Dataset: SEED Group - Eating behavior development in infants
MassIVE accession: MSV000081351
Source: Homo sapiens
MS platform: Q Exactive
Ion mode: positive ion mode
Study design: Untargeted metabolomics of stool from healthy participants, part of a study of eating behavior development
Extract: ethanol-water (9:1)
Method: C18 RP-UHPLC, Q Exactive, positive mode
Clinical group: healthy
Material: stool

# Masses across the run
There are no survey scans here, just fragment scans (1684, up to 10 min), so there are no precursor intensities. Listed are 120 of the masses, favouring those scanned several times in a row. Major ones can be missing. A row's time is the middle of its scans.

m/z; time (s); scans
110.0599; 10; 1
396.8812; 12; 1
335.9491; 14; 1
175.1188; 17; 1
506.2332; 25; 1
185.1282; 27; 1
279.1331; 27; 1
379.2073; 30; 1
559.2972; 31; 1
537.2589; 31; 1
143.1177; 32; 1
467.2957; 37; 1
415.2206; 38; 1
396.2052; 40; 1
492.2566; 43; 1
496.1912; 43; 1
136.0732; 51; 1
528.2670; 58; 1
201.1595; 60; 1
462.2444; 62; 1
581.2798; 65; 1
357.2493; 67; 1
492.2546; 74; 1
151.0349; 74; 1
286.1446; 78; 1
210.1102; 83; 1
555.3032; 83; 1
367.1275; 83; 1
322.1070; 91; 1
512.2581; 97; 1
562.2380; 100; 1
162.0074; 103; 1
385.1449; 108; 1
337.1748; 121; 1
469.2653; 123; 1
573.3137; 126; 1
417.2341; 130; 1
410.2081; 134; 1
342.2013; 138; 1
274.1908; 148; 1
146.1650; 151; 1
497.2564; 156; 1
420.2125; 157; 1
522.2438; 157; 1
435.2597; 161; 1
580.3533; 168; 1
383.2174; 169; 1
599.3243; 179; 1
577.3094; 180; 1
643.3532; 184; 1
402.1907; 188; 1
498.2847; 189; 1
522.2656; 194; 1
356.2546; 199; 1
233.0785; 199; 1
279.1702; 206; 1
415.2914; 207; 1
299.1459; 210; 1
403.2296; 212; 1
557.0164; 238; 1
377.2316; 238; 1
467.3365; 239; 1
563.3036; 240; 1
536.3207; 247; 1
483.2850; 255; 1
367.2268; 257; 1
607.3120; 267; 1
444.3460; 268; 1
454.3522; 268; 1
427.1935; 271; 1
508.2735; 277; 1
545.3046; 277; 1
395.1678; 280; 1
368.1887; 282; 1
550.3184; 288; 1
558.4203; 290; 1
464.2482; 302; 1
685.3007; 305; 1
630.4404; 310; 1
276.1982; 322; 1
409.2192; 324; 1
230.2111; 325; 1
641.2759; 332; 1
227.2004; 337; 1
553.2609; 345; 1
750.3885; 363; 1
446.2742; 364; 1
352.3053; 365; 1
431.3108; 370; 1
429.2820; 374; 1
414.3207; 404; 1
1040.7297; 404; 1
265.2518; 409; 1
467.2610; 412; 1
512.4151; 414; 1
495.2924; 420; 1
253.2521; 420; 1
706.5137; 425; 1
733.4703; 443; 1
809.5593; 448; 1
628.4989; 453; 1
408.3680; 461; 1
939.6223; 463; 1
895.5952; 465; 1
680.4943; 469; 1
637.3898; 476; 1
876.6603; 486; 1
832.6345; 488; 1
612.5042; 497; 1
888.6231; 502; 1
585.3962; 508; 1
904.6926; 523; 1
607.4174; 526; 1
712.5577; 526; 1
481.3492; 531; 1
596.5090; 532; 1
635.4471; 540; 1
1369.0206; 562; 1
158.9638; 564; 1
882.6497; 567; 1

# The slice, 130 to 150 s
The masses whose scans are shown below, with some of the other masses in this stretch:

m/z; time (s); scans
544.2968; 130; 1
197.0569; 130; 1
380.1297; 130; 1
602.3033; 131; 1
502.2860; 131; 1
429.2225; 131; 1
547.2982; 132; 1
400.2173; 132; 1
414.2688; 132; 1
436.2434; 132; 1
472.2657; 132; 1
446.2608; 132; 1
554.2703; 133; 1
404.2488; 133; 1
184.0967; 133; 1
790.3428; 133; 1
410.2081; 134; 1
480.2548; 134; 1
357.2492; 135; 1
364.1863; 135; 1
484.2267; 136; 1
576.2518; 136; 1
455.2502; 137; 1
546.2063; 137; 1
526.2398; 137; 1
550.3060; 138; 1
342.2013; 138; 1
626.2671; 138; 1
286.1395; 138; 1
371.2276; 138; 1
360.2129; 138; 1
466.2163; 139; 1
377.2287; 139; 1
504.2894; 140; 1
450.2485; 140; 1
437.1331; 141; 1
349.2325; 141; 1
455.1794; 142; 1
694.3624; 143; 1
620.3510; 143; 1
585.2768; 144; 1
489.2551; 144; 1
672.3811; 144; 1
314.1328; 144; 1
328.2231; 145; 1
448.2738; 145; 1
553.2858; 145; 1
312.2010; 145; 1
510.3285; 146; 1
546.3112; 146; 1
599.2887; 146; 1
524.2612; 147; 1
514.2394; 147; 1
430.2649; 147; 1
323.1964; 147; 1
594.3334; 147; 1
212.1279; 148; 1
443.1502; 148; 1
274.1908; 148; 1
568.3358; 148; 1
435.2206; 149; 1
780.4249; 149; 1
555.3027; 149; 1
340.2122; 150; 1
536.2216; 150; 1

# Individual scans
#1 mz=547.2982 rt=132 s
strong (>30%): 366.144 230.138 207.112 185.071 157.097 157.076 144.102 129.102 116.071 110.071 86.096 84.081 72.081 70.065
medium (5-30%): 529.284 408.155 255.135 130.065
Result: Low-mass fragments fit 157.076 C10H9N2+, 144.102 C7H14NO2+, 130.065 C9H8N+, 129.102 C6H13N2O+, 116.071 C5H10NO2+, 110.071 C5H8N3+, 86.096 C5H12N+, 84.081 C5H10N+, 72.081 C4H10N+, 70.065 C4H8N+. Candidate ion formulas, none certain: C24H43N4O10+ 0.10.

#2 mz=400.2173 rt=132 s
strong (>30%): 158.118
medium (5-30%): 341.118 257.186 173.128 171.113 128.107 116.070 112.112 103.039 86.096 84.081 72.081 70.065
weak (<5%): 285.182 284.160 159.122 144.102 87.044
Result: The ion is C16H34NO10+. Likely class: Carboxylic acids and derivatives. A better scan would help confirm this.
Assigned peaks: m/z 158.118 C8H16NO2+; m/z 103.039 C4H7O3+; m/z 87.044 C4H7O2+

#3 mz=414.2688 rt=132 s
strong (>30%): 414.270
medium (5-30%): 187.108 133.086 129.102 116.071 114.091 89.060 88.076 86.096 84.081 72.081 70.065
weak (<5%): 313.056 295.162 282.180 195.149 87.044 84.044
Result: Ion formula probably C18H40NO9+.
Assigned peaks: m/z 414.270 C18H40NO9+ precursor; m/z 116.071 C5H10NO2+; m/z 114.091 C6H12NO+; m/z 89.060 C4H9O2+; m/z 88.076 C4H10NO+; m/z 87.044 C4H7O2+; m/z 86.096 C5H12N+; m/z 84.081 C5H10N+; m/z 84.044 C4H6NO+; m/z 72.081 C4H10N+; m/z 70.065 C4H8N+

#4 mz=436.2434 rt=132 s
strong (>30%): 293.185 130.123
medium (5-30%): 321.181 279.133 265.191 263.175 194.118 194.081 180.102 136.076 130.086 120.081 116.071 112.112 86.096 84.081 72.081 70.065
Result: Ion formula probably C22H34N3O6+.
Ranked candidates for C22H33N3O6 [M+H]+: CCOC(=O)C1=C(C)NC(=O)NC1c1ccc(OCC(O)CN(CC)CC)c(OC)c1 0.04; CCOC(=O)C1=C(C)NC(=O)NC1c1ccc(OC)c(OCC(O)CN(CC)CC)c1 0.04; COCC(=O)Nc1ccc2c(c1)OCC(C)N(C(C)=O)CC(C)C(OC)CN(C)C2=O 0.03; not listed 0.89
Assigned peaks: m/z 321.181 C17H25N2O4+ (loss of C5H9NO2); m/z 293.185 C16H25N2O3+ (loss of C6H9NO3); m/z 279.133 C14H19N2O4+ (loss of C8H15NO2); m/z 265.191 C15H25N2O2+ (loss of C7H9NO4); m/z 263.175 C15H23N2O2+ (loss of C7H11NO4); m/z 194.118 C11H16NO2+; m/z 194.081 C10H12NO3+; m/z 180.102 C10H14NO2+; m/z 136.076 C8H10NO+; m/z 130.123 C7H16NO+; m/z 130.086 C6H12NO2+; m/z 120.081 C8H10N+; m/z 116.071 C5H10NO2+; m/z 112.112 C7H14N+; m/z 86.096 C5H12N+; m/z 84.081 C5H10N+; m/z 72.081 C4H10N+; m/z 70.065 C4H8N+

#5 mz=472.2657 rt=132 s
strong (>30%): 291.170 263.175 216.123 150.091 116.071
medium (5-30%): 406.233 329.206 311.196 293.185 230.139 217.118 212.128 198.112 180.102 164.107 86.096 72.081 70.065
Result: Low-mass fragments fit 164.107 C10H14NO+, 150.091 C9H12NO+, 116.071 C5H10NO2+, 86.096 C5H12N+, 72.081 C4H10N+, 70.065 C4H8N+. Candidate ion formulas, none certain: C22H38N3O8+ 0.11.

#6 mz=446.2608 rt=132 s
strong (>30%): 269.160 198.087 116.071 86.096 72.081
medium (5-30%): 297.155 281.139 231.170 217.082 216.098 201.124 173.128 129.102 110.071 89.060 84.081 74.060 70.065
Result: Ion formula probably C19H36N5O7+.
Assigned peaks: m/z 297.155 C13H21N4O4+ (loss of C6H15NO3); m/z 281.139 C15H21O5+ (loss of C4H15N5O2); m/z 231.170 C11H23N2O3+; m/z 217.082 C8H13N2O5+; m/z 216.098 C8H14N3O4+; m/z 201.124 C9H17N2O3+; m/z 198.087 C8H12N3O3+; m/z 173.128 C8H17N2O2+; m/z 129.102 C6H13N2O+; m/z 116.071 C5H10NO2+; m/z 110.071 C5H8N3+; m/z 89.060 C4H9O2+; m/z 86.096 C5H12N+; m/z 84.081 C5H10N+; m/z 74.060 C3H8NO+; m/z 72.081 C4H10N+; m/z 70.065 C4H8N+

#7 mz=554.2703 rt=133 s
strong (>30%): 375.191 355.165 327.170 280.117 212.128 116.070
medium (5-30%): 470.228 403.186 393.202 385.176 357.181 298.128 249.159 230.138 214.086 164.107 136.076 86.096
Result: Ion C26H40N3O10+, likely [M+H]+ of C26H39N3O10; structure open. Likely class: Carboxylic acids and derivatives.
Ranked candidates for C26H39N3O10 [M+H]+: CC(C)CC(NC(=O)C(Cc1ccc(O)cc1)NCC(=O)C(O)C(O)C(O)CO)C(=O)N1CCCC1C(=O)O (in silico) 0.07; CCC(C)C(NC(=O)C(Cc1ccc(O)cc1)NCC(=O)C(O)C(O)C(O)CO)C(=O)N1CCCC1C(=O)O (in silico) 0.05; not listed 0.88
Assigned peaks: m/z 470.228 C25H32N3O6+; m/z 403.186 C21H27N2O6+ (loss of C5H13NO4); m/z 393.202 C20H29N2O6+ (loss of C6H11NO4); m/z 375.191 C20H27N2O5+ (loss of C6H13NO5); m/z 357.181 C20H25N2O4+ (loss of C6H15NO6); m/z 327.170 C19H23N2O3+; m/z 298.128 C14H20NO6+; m/z 280.117 C14H18NO5+; m/z 249.159 C14H21N2O2+; m/z 230.138 C11H20NO4+; m/z 214.086 C13H12NO2+; m/z 212.128 C11H18NO3+; m/z 164.107 C10H14NO+; m/z 136.076 C8H10NO+; m/z 116.070 C5H10NO2+; m/z 86.096 C5H12N+

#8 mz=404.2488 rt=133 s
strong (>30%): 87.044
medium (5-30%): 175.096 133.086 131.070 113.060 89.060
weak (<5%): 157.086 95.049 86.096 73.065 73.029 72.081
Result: Ion formula probably C16H38NO10+. Another ion of the same compound would help confirm this.
Assigned peaks: m/z 175.096 C8H15O4+; m/z 131.070 C6H11O3+; m/z 113.060 C6H9O2+; m/z 89.060 C4H9O2+; m/z 87.044 C4H7O2+; m/z 73.029 C3H5O2+; m/z 72.081 C4H10N+

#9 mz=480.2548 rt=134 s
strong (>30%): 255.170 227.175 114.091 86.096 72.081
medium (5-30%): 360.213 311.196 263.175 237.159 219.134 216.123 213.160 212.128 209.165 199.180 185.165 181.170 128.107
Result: Ion C20H38N3O10+, likely [M+H]+ of C20H37N3O10; structure open.
Assigned peaks: m/z 360.213 C16H30N3O6+ (loss of C4H8O4); m/z 311.196 C16H27N2O4+ (loss of C4H11NO6); m/z 263.175 C15H23N2O2+; m/z 255.170 C13H23N2O3+; m/z 237.159 C13H21N2O2+; m/z 227.175 C12H23N2O2+; m/z 219.134 C9H19N2O4+; m/z 216.123 C10H18NO4+; m/z 213.160 C11H21N2O2+; m/z 212.128 C11H18NO3+; m/z 209.165 C12H21N2O+; m/z 199.180 C11H23N2O+; m/z 185.165 C10H21N2O+; m/z 181.170 C11H21N2+; m/z 128.107 C7H14NO+; m/z 114.091 C6H12NO+; m/z 86.096 C5H12N+; m/z 72.081 C4H10N+

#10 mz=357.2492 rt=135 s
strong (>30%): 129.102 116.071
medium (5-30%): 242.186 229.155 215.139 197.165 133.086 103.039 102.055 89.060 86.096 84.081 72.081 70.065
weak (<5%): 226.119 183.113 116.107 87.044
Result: Ion C17H33N4O4+, likely [M+H]+ of C17H32N4O4; structure open.
Assigned peaks: m/z 242.186 C12H24N3O2+ (loss of C5H9NO2); m/z 229.155 C11H21N2O3+ (loss of C6H12N2O); m/z 226.119 C10H16N3O3+ (loss of C7H17NO); m/z 215.139 C10H19N2O3+ (loss of C7H14N2O); m/z 197.165 C11H21N2O+ (loss of C6H12N2O3); m/z 183.113 C9H15N2O2+ (loss of C8H18N2O2); m/z 129.102 C6H13N2O+; m/z 116.107 C6H14NO+; m/z 116.071 C5H10NO2+; m/z 103.039 C4H7O3+; m/z 102.055 C4H8NO2+; m/z 87.044 C4H7O2+; m/z 86.096 C5H12N+; m/z 84.081 C5H10N+; m/z 72.081 C4H10N+; m/z 70.065 C4H8N+

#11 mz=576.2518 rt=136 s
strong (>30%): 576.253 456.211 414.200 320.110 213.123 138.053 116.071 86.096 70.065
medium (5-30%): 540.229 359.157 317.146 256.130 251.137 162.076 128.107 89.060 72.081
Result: Elutes with scan 7, and together they fit one molecule, C26H39N3O10, as [M+H]+ there and [M+Na]+ here. So this ion is probably C26H39N3NaO10+.
Assigned peaks: m/z 576.253 C26H39N3NaO10+ precursor; m/z 414.200 C20H29N3NaO5+ (loss of C6H10O5); m/z 359.157 C17H24N2NaO5+; m/z 317.146 C15H22N2NaO4+; m/z 251.137 C11H20N2NaO3+; m/z 213.123 C10H17N2O3+; m/z 162.076 C6H12NO4+; m/z 138.053 C5H9NNaO2+; m/z 128.107 C7H14NO+; m/z 116.071 C5H10NO2+; m/z 89.060 C4H9O2+; m/z 86.096 C5H12N+; m/z 72.081 C4H10N+; m/z 70.065 C4H8N+

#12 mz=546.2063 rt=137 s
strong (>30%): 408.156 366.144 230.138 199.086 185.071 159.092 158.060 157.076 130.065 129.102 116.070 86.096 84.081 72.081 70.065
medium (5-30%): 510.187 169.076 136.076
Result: Precursor loses 2 H2O to 510.187, C6H12O6 to 366.144. Low-mass fragments fit 159.092 C10H11N2+, 157.076 C10H9N2+, 136.076 C8H10NO+, 130.065 C9H8N+, 129.102 C6H13N2O+, 116.070 C5H10NO2+, 86.096 C5H12N+, 84.081 C5H10N+, 72.081 C4H10N+, 70.065 C4H8N+. Candidate ion formulas, none certain: C26H32N3O10+ 0.13.

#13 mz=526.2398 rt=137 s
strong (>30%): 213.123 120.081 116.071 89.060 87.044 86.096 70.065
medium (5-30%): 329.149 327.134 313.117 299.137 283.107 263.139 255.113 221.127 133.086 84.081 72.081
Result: Low-mass fragments fit 120.081 C8H10N+, 116.071 C5H10NO2+, 89.060 C4H9O2+, 87.044 C4H7O2+, 86.096 C5H12N+, 84.081 C5H10N+, 72.081 C4H10N+, 70.065 C4H8N+.

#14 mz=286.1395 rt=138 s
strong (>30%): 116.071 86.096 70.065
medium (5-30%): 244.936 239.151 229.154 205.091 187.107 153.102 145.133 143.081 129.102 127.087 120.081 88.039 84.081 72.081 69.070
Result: Ion C12H20N3O5+, likely [M+H]+ of C12H19N3O5; structure open. Likely class: Carboxylic acids and derivatives.
Assigned peaks: m/z 187.107 C8H15N2O3+ (loss of C4H5NO2); m/z 153.102 C8H13N2O+ (loss of C4H7NO4); m/z 145.133 C7H17N2O+ (loss of C5H3NO4); m/z 143.081 C6H11N2O2+ (loss of C6H9NO3); m/z 129.102 C6H13N2O+ (loss of C6H7NO4); m/z 127.087 C6H11N2O+ (loss of C6H9NO4); m/z 120.081 C8H10N+ (loss of C4H10N2O5); m/z 116.071 C5H10NO2+ (loss of C7H10N2O3); m/z 88.039 C3H6NO2+ (loss of C9H14N2O3); m/z 86.096 C5H12N+; m/z 84.081 C5H10N+; m/z 72.081 C4H10N+; m/z 70.065 C4H8N+; m/z 69.070 C5H9+

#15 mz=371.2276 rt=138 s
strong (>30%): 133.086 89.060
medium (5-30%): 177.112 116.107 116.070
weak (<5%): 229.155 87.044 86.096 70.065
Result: Likely Octaethylene glycol, OCCOCCOCCOCCOCCOCCOCCOCCO (C16H34O9, [M+H]+). Likely class: Organooxygen compounds.
Ranked candidates for C16H34O9 [M+H]+: Octaethylene glycol, OCCOCCOCCOCCOCCOCCOCCOCCO 0.90; not listed 0.10
Assigned peaks: m/z 177.112 C8H17O4+ from *CCOCCOCCOCCO; m/z 89.060 C4H9O2+ from *CCOCCO; m/z 87.044 C4H7O2+

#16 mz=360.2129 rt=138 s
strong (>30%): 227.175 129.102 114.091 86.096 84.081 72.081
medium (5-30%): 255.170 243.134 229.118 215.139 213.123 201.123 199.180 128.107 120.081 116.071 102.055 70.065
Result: Ion C16H30N3O6+, likely [M+H]+ of C16H29N3O6; structure open. A better scan would help confirm this.
Ranked candidates for C16H29N3O6 [M+H]+: Glu-Ile-Val, CCC(C)C(NC(=O)C(N)CCC(=O)O)C(=O)NC(C(=O)O)C(C)C 0.28; Glu-Leu-Val, CC(C)CC(NC(=O)C(N)CCC(=O)O)C(=O)NC(C(=O)O)C(C)C 0.07; not listed 0.65
Assigned peaks: m/z 255.170 C13H23N2O3+ (loss of C3H7NO3); m/z 243.134 C11H19N2O4+ (loss of C5H11NO2); m/z 229.118 C10H17N2O4+ (loss of C6H13NO2); m/z 227.175 C12H23N2O2+ (loss of C4H7NO4); m/z 215.139 C10H19N2O3+ (loss of C6H11NO3); m/z 213.123 C10H17N2O3+ (loss of C6H13NO3); m/z 201.123 C9H17N2O3+ (loss of C7H13NO3); m/z 199.180 C11H23N2O+ (loss of C5H7NO5); m/z 129.102 C6H13N2O+; m/z 128.107 C7H14NO+; m/z 120.081 C8H10N+; m/z 116.071 C5H10NO2+; m/z 114.091 C6H12NO+; m/z 102.055 C4H8NO2+; m/z 86.096 C5H12N+; m/z 84.081 C5H10N+; m/z 72.081 C4H10N+; m/z 70.065 C4H8N+

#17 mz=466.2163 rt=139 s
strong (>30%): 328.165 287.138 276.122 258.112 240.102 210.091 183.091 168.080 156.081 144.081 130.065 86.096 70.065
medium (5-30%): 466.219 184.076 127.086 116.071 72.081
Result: Ion C22H32N3O8+, likely [M+H]+ of C22H31N3O8; structure open. A better scan would help confirm this.
Assigned peaks: m/z 466.219 C22H32N3O8+ precursor; m/z 328.165 C18H22N3O3+ (loss of C4H10O5); m/z 287.138 C16H19N2O3+ (loss of C6H13NO5); m/z 276.122 C15H18NO4+ (loss of C7H14N2O4); m/z 258.112 C15H16NO3+; m/z 240.102 C15H14NO2+; m/z 210.091 C14H12NO+; m/z 184.076 C12H10NO+; m/z 183.091 C12H11N2+; m/z 168.080 C12H10N+; m/z 156.081 C11H10N+; m/z 144.081 C10H10N+; m/z 130.065 C9H8N+; m/z 127.086 C6H11N2O+; m/z 116.071 C5H10NO2+; m/z 86.096 C5H12N+; m/z 72.081 C4H10N+; m/z 70.065 C4H8N+

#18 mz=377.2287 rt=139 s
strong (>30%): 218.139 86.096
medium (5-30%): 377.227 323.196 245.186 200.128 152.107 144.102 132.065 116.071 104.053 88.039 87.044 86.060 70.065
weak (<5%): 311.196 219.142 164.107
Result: Ion C17H33N2O7+, likely [M+H]+ of C17H32N2O7; structure open.
Assigned peaks: m/z 377.227 C17H33N2O7+ precursor; m/z 323.196 C17H27N2O4+ (loss of 3 H2O); m/z 311.196 C16H27N2O4+; m/z 245.186 C12H25N2O3+ (loss of C5H8O4); m/z 218.139 C10H20NO4+ (loss of C7H13NO3); m/z 200.128 C10H18NO3+ (loss of C7H15NO4); m/z 164.107 C10H14NO+; m/z 152.107 C9H14NO+; m/z 144.102 C7H14NO2+; m/z 132.065 C5H10NO3+; m/z 116.071 C5H10NO2+; m/z 88.039 C3H6NO2+; m/z 87.044 C4H7O2+; m/z 86.096 C5H12N+; m/z 86.060 C4H8NO+; m/z 70.065 C4H8N+

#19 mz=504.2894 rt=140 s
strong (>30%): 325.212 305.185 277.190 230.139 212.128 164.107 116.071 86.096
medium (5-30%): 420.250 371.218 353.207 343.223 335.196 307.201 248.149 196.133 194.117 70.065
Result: Ion C23H42N3O9+, likely [M+H]+ of C23H41N3O9; structure open.
Assigned peaks: m/z 420.250 C22H34N3O5+; m/z 371.218 C18H31N2O6+ (loss of C5H11NO3); m/z 353.207 C18H29N2O5+ (loss of C5H13NO4); m/z 343.223 C17H31N2O5+ (loss of C6H11NO4); m/z 325.212 C17H29N2O4+ (loss of C6H13NO5); m/z 307.201 C17H27N2O3+ (loss of C6H15NO6); m/z 277.190 C16H25N2O2+; m/z 248.149 C11H22NO5+; m/z 230.139 C11H20NO4+; m/z 212.128 C11H18NO3+; m/z 196.133 C11H18NO2+; m/z 194.117 C11H16NO2+; m/z 164.107 C10H14NO+; m/z 116.071 C5H10NO2+; m/z 86.096 C5H12N+; m/z 70.065 C4H8N+

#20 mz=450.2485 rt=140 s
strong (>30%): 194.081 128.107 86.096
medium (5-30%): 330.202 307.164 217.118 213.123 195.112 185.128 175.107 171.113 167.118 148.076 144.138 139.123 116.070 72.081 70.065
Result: Low-mass fragments fit 144.138 C8H18NO+, 139.123 C8H15N2+, 116.070 C5H10NO2+, 86.096 C5H12N+, 72.081 C4H10N+, 70.065 C4H8N+.

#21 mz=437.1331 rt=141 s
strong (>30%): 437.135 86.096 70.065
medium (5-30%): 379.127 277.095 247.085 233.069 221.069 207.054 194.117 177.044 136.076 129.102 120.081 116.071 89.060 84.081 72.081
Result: Low-mass fragments fit 136.076 C8H10NO+, 120.081 C8H10N+, 116.071 C5H10NO2+, 89.060 C4H9O2+, 86.096 C5H12N+, 84.081 C5H10N+, 72.081 C4H10N+, 70.065 C4H8N+. Candidate ion formulas, none certain: C15H25N4O9S+ 0.10.

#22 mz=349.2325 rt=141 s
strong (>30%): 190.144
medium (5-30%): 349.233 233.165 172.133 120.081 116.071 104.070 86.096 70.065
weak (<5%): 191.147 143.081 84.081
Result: Ion C16H33N2O6+, likely [M+H]+ of C16H32N2O6; structure open. Likely class: Carboxylic acids and derivatives.
Assigned peaks: m/z 349.233 C16H33N2O6+ precursor; m/z 233.165 C14H21N2O+; m/z 190.144 C9H20NO3+ (loss of C7H13NO3); m/z 172.133 C9H18NO2+ (loss of C7H15NO4); m/z 120.081 C8H10N+; m/z 116.071 C5H10NO2+; m/z 104.070 C4H10NO2+; m/z 86.096 C5H12N+; m/z 70.065 C4H8N+

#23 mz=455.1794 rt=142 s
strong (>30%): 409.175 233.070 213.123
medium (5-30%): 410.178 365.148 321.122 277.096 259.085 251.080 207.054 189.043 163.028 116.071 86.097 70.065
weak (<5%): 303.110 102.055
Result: Likely metal adduct ion.

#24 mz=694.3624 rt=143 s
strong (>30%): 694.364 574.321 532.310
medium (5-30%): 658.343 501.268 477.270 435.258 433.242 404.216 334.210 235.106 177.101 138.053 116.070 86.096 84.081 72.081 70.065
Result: Ion C31H53N5NaO11+, likely [M+Na]+ of C31H53N5O11; structure open.
Assigned peaks: m/z 694.364 C31H53N5NaO11+ precursor; m/z 532.310 C25H43N5NaO6+ (loss of C6H10O5); m/z 334.210 C16H29N3NaO3+; m/z 177.101 C10H13N2O+; m/z 138.053 C5H9NNaO2+; m/z 116.070 C5H10NO2+; m/z 86.096 C5H12N+; m/z 84.081 C5H10N+; m/z 72.081 C4H10N+; m/z 70.065 C4H8N+

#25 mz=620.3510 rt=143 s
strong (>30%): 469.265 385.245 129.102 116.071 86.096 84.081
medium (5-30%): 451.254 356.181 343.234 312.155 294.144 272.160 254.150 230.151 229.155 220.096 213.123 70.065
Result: Low-mass fragments fit 129.102 C6H13N2O+, 116.071 C5H10NO2+, 86.096 C5H12N+, 84.081 C5H10N+, 70.065 C4H8N+.

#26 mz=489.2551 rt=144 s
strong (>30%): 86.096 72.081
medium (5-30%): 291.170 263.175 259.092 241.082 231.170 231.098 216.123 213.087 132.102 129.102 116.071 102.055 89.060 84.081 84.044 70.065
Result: Ion C21H37N4O9+, likely [M+H]+ of C21H36N4O9; structure open. Likely class: Polypeptides.
Assigned peaks: m/z 291.170 C16H23N2O3+ (loss of C5H14N2O6); m/z 263.175 C15H23N2O2+; m/z 259.092 C10H15N2O6+; m/z 241.082 C10H13N2O5+; m/z 231.170 C11H23N2O3+; m/z 231.098 C9H15N2O5+; m/z 216.123 C10H18NO4+; m/z 213.087 C9H13N2O4+; m/z 132.102 C6H14NO2+; m/z 129.102 C6H13N2O+; m/z 116.071 C5H10NO2+; m/z 102.055 C4H8NO2+; m/z 89.060 C4H9O2+; m/z 86.096 C5H12N+; m/z 84.081 C5H10N+; m/z 84.044 C4H6NO+; m/z 72.081 C4H10N+; m/z 70.065 C4H8N+

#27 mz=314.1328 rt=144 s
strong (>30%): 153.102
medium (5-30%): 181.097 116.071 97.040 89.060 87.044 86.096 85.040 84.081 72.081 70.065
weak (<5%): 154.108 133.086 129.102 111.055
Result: Low-mass fragments fit 153.102 C8H13N2O+, 116.071 C5H10NO2+, 97.040 C4H5N2O+, 89.060 C4H9O2+, 87.044 C4H7O2+, 86.096 C5H12N+, 85.040 C3H5N2O+, 84.081 C5H10N+, 72.081 C4H10N+, 70.065 C4H8N+.

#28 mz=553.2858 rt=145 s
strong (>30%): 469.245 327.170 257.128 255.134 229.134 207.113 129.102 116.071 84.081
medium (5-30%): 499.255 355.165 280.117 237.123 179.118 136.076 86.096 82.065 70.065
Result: Ion C26H41N4O9+, likely [M+H]+ of C26H40N4O9; structure open. Likely class: Carboxylic acids and derivatives.
Ranked candidates for C26H40N4O9 [M+H]+: NCCCCC(NCC(=O)C(O)C(O)C(O)CO)C(=O)NC(Cc1ccccc1)C(=O)N1CCCC1C(=O)O (in silico) 0.13; NC(CCCCNCC(=O)C(O)C(O)C(O)CO)C(=O)NC(Cc1ccccc1)C(=O)N1CCCC1C(=O)O (in silico) 0.03; not listed 0.84
Assigned peaks: m/z 499.255 C26H35N4O6+ (loss of 3 H2O); m/z 327.170 C19H23N2O3+; m/z 280.117 C14H18NO5+; m/z 257.128 C15H17N2O2+; m/z 255.134 C12H19N2O4+; m/z 237.123 C12H17N2O3+; m/z 229.134 C14H17N2O+; m/z 207.113 C11H15N2O2+; m/z 179.118 C10H15N2O+; m/z 136.076 C8H10NO+; m/z 129.102 C6H13N2O+; m/z 116.071 C5H10NO2+; m/z 86.096 C5H12N+; m/z 84.081 C5H10N+; m/z 82.065 C5H8N+; m/z 70.065 C4H8N+

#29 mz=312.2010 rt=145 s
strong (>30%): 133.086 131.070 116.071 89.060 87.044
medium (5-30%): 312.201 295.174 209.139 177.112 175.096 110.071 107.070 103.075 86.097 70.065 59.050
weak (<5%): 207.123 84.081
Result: The ion is C13H30NO7+.
Assigned peaks: m/z 312.201 C13H30NO7+ precursor; m/z 295.174 C13H27O7+ (loss of NH3); m/z 209.139 C9H21O5+ (loss of C4H9NO2); m/z 207.123 C9H19O5+ (loss of C4H11NO2); m/z 177.112 C8H17O4+ (loss of C5H13NO3); m/z 131.070 C6H11O3+; m/z 107.070 C4H11O3+; m/z 103.075 C5H11O2+; m/z 89.060 C4H9O2+; m/z 87.044 C4H7O2+; m/z 59.050 C3H7O+

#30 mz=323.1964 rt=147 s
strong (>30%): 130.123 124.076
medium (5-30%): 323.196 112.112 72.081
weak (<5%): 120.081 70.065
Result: The ion is C17H27N2O4+. Likely class: Carboxylic acids and derivatives.
Assigned peaks: m/z 323.196 C17H27N2O4+ precursor; m/z 130.123 C7H16NO+ (loss of C10H11NO3); m/z 124.076 C7H10NO+ (loss of C10H17NO3); m/z 112.112 C7H14N+; m/z 72.081 C4H10N+

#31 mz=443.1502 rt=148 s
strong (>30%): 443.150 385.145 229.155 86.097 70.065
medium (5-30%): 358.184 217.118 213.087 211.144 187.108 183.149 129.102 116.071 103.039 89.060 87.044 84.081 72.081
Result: Low-mass fragments fit 116.071 C5H10NO2+, 103.039 C4H7O3+, 89.060 C4H9O2+, 87.044 C4H7O2+, 86.097 C5H12N+, 84.081 C5H10N+, 72.081 C4H10N+, 70.065 C4H8N+.

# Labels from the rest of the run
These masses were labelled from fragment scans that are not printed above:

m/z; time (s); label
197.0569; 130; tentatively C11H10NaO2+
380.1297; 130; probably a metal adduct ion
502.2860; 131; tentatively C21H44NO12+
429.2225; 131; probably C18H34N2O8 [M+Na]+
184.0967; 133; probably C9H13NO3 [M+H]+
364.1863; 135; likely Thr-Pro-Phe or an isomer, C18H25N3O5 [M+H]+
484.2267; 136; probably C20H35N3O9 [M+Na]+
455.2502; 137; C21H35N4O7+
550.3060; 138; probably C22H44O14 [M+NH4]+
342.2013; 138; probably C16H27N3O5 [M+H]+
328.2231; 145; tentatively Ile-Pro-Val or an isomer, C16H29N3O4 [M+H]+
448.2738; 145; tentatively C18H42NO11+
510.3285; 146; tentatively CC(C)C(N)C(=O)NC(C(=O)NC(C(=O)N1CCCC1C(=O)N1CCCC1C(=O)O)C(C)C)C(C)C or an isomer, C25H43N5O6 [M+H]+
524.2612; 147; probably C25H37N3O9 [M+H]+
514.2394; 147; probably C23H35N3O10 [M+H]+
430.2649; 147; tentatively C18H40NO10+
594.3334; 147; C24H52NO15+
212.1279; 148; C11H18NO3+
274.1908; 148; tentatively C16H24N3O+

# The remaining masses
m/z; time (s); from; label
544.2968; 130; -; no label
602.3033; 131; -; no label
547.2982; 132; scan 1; no label
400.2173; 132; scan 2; probably C16H34NO10+
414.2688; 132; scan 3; tentatively C18H40NO9+
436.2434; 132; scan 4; tentatively C22H34N3O6+
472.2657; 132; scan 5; no label
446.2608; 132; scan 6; tentatively C19H36N5O7+
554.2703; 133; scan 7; probably C26H39N3O10 [M+H]+
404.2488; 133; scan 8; tentatively C16H38NO10+
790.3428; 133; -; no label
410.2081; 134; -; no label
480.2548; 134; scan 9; probably C20H37N3O10 [M+H]+
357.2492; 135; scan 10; probably C17H32N4O4 [M+H]+
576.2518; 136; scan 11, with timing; probably [M+Na]+ of the molecule that gives 554.2703 (C26H39N3O10)
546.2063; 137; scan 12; no label
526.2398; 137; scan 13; no label
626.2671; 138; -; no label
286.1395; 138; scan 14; probably C12H19N3O5 [M+H]+
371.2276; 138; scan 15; likely Octaethylene glycol, C16H34O9 [M+H]+, usually a lab contaminant
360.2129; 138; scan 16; probably C16H29N3O6 [M+H]+
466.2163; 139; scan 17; probably C22H31N3O8 [M+H]+
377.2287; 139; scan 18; probably C17H32N2O7 [M+H]+
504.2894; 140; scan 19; probably C23H41N3O9 [M+H]+
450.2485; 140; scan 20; no label
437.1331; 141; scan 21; no label
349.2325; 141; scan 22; probably C16H32N2O6 [M+H]+
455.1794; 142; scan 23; probably a metal adduct ion
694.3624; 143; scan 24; probably C31H53N5O11 [M+Na]+
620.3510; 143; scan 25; no label
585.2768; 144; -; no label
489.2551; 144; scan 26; probably C21H36N4O9 [M+H]+
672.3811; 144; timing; probably [M+H]+ of the molecule that gives 694.3624 (C31H53N5O11)
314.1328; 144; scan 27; no label
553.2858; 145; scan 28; probably C26H40N4O9 [M+H]+
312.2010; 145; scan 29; C13H30NO7+
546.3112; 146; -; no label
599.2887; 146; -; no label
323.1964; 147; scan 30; C17H27N2O4+
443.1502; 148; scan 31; no label
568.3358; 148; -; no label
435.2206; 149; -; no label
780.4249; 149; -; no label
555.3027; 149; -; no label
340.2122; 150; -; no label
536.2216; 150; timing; probably [M+Na]+ of the molecule that gives 514.2394 (C23H35N3O10)

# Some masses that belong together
- At 133 s, 2 masses probably come from one molecule, C26H39N3O10: 554.2703 [M+H]+ and 576.2518 [M+Na]+.
- At 143 s, 2 masses probably come from one molecule, C31H53N5O11: 694.3624 [M+Na]+ and 672.3811 [M+H]+.
- At 147 s, 2 masses probably come from one molecule, C23H35N3O10: 514.2394 [M+H]+ and 536.2216 [M+Na]+.